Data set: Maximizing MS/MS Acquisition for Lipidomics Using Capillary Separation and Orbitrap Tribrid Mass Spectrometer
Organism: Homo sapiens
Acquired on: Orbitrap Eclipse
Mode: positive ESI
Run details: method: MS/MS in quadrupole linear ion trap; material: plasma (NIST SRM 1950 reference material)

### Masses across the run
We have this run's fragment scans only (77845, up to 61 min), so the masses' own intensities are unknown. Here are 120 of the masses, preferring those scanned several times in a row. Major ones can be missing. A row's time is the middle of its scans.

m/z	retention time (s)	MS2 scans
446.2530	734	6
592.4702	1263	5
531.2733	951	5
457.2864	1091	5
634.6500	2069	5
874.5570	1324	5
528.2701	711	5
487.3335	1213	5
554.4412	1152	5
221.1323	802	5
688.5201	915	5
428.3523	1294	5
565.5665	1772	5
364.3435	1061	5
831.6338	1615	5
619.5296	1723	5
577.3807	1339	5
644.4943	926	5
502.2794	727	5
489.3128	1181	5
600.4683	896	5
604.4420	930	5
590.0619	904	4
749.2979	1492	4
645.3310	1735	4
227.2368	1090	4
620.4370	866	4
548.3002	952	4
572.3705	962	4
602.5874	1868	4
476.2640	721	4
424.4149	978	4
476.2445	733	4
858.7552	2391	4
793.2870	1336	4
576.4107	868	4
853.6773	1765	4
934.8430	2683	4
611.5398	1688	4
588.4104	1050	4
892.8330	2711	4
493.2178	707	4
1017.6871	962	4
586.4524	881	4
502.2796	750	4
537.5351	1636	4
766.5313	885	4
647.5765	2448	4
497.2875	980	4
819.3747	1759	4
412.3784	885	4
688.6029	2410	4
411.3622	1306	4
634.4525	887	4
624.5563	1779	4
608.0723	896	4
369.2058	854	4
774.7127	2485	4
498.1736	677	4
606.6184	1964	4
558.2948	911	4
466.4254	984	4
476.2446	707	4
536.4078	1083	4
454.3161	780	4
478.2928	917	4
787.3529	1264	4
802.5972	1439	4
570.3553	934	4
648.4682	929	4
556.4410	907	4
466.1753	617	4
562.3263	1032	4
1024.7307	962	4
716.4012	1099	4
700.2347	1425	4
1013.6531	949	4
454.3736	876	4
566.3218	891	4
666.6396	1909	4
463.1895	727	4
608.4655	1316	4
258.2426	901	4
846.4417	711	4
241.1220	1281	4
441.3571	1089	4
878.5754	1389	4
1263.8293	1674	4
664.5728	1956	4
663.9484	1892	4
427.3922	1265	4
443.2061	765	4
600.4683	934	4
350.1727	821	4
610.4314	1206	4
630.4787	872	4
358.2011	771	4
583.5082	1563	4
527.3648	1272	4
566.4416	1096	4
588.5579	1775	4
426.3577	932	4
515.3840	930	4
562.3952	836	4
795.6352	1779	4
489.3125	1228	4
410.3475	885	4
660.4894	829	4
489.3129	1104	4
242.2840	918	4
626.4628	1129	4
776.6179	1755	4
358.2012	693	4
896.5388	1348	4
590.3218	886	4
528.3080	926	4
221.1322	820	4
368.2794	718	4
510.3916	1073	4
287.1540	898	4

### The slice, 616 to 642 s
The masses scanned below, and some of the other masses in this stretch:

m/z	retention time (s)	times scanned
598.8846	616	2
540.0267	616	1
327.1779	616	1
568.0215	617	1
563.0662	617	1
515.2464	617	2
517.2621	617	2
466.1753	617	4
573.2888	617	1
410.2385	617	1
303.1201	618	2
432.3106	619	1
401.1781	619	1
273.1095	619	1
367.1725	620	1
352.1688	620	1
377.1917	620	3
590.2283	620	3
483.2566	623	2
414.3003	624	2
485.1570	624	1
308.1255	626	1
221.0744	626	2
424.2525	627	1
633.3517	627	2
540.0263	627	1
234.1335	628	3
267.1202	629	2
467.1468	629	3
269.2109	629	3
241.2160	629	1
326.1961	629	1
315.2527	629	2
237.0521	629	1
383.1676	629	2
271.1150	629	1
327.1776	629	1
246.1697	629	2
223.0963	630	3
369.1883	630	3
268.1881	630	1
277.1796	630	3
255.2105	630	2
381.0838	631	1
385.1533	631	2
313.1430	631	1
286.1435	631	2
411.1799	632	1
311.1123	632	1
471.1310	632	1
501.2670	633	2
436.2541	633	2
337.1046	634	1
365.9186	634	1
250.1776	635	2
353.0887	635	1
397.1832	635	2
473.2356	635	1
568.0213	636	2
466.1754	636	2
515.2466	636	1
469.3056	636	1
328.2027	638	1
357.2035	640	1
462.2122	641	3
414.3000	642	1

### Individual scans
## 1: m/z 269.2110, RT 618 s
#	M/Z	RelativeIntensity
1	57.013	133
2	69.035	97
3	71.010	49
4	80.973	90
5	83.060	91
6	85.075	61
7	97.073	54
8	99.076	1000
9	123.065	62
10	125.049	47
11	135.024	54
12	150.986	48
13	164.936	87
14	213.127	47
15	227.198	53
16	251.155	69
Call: No confident formula. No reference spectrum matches.

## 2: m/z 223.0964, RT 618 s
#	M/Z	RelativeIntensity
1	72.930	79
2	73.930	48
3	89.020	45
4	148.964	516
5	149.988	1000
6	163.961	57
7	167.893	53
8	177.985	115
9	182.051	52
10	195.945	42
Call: Ion formula probably C12H15O4+. Some main peaks are unassigned, so the spectrum may be mixed.

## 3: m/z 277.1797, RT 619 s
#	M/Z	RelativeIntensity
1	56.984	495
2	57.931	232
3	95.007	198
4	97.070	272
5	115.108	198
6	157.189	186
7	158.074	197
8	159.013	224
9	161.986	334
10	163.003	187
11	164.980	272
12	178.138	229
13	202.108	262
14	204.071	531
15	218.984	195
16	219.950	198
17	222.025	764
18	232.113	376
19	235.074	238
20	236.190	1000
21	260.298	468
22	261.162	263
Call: Ion formula probably C17H25O3+. A better scan would help confirm this. Some main peaks are unassigned, so the spectrum may be mixed.

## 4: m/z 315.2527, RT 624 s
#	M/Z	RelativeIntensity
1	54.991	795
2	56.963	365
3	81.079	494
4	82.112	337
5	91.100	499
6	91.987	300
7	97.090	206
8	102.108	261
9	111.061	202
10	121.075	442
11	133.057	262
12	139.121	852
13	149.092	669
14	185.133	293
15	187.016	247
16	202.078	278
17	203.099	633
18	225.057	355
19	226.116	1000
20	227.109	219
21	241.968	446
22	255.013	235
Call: No confident formula. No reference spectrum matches.

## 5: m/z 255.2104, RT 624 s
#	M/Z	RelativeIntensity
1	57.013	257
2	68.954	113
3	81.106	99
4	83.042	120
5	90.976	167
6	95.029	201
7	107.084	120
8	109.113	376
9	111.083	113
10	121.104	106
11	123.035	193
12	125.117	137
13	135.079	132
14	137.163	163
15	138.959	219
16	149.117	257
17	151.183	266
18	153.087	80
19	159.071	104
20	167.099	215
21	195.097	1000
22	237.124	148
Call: No confident formula. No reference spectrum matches.

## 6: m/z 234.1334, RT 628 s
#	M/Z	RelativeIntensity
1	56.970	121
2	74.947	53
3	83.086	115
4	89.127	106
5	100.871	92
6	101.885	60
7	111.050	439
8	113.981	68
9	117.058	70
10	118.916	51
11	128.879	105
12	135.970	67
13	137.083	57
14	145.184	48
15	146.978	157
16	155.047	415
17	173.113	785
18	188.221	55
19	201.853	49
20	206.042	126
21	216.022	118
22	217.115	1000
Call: Ion formula probably C10H20NO5+. Some main peaks are unassigned, so the spectrum may be mixed.

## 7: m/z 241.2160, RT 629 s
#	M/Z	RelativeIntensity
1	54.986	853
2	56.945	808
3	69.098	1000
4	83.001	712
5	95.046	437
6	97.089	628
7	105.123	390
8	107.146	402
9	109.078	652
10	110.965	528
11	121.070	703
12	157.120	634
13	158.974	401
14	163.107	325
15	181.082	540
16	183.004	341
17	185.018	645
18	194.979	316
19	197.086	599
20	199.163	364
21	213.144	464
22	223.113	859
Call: No confident formula. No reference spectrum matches.

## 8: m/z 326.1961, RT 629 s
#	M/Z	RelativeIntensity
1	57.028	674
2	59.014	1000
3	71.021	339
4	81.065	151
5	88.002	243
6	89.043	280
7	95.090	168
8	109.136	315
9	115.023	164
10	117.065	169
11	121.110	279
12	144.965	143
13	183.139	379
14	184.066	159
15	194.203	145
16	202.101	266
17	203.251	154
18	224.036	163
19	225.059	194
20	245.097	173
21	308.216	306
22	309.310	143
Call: No confident formula. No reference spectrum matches.

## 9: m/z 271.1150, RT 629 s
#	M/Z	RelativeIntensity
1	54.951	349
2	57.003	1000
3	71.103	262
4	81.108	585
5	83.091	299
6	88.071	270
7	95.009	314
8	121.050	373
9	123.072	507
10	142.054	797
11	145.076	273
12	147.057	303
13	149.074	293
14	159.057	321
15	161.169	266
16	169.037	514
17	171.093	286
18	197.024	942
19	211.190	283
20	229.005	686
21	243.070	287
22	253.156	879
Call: No confident formula. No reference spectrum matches.

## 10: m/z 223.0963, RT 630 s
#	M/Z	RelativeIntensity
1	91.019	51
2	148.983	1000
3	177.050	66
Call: Ion formula probably C12H15O4+. Some main peaks are unassigned, so the spectrum may be mixed.

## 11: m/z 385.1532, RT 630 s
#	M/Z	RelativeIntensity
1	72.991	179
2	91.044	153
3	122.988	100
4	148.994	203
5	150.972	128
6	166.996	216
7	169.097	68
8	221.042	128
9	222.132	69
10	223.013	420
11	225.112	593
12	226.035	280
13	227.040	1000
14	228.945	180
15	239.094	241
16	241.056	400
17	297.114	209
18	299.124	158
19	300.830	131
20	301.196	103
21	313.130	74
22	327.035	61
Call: Mass differences fit C6H10O4 to 239.094. No confident formula. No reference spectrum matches.

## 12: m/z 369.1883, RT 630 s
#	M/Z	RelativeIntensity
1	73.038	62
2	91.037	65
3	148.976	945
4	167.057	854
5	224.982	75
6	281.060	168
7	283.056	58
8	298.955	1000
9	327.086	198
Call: Reads as siloxane background ion. A better scan would help confirm this. Estimated probability 0.93.

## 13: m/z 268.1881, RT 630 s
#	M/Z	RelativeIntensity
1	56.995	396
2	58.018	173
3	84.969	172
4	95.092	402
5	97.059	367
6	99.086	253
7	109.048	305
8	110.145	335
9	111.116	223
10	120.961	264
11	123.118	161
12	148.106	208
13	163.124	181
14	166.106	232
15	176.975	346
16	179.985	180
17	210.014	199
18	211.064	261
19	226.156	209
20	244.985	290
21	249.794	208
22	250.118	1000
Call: No confident formula. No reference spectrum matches.

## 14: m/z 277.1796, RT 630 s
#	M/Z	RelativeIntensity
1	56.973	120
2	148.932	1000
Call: Ion formula probably C17H25O3+. A better scan would help confirm this. Some main peaks are unassigned, so the spectrum may be mixed.

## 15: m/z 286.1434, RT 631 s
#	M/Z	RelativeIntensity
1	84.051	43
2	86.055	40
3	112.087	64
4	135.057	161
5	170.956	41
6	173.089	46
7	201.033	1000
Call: The ion is C17H20NO3+. A better scan would help confirm this. Some main peaks are unassigned, so the spectrum may be mixed.

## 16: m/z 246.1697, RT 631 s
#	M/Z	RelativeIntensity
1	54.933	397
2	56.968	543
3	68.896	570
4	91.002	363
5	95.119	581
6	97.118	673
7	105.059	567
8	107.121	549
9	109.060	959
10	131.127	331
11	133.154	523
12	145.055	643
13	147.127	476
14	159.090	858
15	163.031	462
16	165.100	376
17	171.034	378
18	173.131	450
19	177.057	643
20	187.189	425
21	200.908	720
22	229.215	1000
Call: Ion formula probably C12H24NO4+. Some main peaks are unassigned, so the spectrum may be mixed.

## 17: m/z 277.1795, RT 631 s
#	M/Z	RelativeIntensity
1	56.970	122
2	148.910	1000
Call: Ion formula probably C17H25O3+. A better scan would help confirm this. Some main peaks are unassigned, so the spectrum may be mixed.

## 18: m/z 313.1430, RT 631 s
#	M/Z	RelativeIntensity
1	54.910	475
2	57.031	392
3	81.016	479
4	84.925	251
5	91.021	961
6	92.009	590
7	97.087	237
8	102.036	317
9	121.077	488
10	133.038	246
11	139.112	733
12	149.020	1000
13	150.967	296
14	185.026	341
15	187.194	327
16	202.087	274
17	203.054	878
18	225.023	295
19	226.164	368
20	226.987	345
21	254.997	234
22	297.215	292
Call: No confident formula. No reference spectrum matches.

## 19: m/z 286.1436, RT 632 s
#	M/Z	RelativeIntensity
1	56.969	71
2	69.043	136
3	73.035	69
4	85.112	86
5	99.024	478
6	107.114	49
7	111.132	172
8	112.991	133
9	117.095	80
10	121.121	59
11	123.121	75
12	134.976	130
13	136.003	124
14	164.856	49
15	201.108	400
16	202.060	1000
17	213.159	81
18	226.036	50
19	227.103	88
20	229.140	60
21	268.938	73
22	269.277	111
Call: The ion is C17H20NO3+. A better scan would help confirm this. Some main peaks are unassigned, so the spectrum may be mixed.

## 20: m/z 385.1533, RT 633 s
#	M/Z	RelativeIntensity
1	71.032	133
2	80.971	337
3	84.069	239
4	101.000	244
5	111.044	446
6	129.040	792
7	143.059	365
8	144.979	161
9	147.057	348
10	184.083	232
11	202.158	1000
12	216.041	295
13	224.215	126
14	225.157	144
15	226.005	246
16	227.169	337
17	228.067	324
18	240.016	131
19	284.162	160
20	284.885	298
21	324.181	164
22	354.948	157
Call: No confident formula. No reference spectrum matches.

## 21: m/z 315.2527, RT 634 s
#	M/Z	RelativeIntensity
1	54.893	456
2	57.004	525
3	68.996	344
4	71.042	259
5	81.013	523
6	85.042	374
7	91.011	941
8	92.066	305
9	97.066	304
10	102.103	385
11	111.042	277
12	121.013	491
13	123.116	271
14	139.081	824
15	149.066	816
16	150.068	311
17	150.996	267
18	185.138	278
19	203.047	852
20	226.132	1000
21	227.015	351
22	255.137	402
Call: Ion formula probably C18H35O4+. Some main peaks are unassigned, so the spectrum may be mixed.

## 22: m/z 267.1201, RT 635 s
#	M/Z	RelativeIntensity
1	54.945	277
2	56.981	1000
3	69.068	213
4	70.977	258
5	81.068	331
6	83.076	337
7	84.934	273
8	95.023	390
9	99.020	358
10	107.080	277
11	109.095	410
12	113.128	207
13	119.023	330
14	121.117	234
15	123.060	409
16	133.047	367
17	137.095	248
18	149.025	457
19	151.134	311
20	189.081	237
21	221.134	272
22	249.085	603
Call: No confident formula. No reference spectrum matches.

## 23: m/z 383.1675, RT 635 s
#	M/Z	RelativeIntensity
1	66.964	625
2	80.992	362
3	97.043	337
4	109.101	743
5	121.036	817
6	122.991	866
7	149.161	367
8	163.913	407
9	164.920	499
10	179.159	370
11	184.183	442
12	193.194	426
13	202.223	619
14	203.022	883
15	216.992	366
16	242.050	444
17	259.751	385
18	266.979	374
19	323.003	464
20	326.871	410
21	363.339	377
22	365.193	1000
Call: No confident formula. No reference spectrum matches.

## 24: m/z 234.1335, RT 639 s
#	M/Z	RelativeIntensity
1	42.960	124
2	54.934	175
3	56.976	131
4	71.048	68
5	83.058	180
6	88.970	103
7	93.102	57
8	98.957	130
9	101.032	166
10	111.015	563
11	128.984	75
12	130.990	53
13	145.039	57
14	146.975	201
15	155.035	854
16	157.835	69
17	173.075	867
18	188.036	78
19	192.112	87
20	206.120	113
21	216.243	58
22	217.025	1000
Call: Ion formula probably C10H20NO5+. Some main peaks are unassigned, so the spectrum may be mixed.

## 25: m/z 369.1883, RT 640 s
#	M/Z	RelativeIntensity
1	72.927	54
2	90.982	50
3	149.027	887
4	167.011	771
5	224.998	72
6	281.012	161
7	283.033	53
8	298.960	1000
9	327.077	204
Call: Reads as siloxane background ion. A better scan would help confirm this. Estimated probability 0.93.

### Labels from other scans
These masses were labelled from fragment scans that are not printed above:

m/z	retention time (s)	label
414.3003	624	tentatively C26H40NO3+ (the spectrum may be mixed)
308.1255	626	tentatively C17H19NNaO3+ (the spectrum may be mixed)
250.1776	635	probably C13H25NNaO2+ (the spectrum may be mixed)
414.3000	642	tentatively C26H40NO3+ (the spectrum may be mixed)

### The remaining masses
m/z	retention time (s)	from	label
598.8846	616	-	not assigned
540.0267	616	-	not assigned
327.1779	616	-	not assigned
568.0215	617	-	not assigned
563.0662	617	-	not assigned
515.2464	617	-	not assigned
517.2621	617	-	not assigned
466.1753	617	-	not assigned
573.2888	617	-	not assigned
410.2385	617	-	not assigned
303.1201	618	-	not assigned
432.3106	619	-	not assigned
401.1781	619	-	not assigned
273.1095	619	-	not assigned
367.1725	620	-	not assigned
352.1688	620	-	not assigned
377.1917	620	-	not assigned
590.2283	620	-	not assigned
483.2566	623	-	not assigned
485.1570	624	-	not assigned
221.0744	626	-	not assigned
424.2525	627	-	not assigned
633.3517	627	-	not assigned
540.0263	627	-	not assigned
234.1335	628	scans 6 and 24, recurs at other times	tentatively C10H20NO5+ (the spectrum may be mixed) (perhaps background, or a peak's tail)
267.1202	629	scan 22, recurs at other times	not assigned (perhaps background, or a peak's tail)
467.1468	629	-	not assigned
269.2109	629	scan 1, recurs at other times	not assigned (perhaps background, or a peak's tail)
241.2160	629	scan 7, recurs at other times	not assigned (perhaps background, or a peak's tail)
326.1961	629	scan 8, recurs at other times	not assigned (perhaps background, or a peak's tail)
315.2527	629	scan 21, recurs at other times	tentatively C18H35O4+ (the spectrum may be mixed) (perhaps background, or a peak's tail)
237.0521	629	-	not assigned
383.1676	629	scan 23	not assigned
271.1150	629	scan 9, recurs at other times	not assigned (perhaps background, or a peak's tail)
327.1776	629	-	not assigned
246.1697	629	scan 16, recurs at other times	tentatively C12H24NO4+ (the spectrum may be mixed) (perhaps background, or a peak's tail)
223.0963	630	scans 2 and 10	tentatively C12H15O4+ (the spectrum may be mixed)
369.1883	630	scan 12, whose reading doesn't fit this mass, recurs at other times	not assigned (perhaps background, or a peak's tail)
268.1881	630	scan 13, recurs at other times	not assigned (perhaps background, or a peak's tail)
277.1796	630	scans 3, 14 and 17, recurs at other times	tentatively C17H25O3+ (the spectrum may be mixed) (perhaps background, or a peak's tail)
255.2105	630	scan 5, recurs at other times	not assigned (perhaps background, or a peak's tail)
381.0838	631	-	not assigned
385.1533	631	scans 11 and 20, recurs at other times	not assigned (perhaps background, or a peak's tail)
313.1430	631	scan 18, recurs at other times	not assigned (perhaps background, or a peak's tail)
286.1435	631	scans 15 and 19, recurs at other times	probably C17H20NO3+ (the spectrum may be mixed) (perhaps background, or a peak's tail)
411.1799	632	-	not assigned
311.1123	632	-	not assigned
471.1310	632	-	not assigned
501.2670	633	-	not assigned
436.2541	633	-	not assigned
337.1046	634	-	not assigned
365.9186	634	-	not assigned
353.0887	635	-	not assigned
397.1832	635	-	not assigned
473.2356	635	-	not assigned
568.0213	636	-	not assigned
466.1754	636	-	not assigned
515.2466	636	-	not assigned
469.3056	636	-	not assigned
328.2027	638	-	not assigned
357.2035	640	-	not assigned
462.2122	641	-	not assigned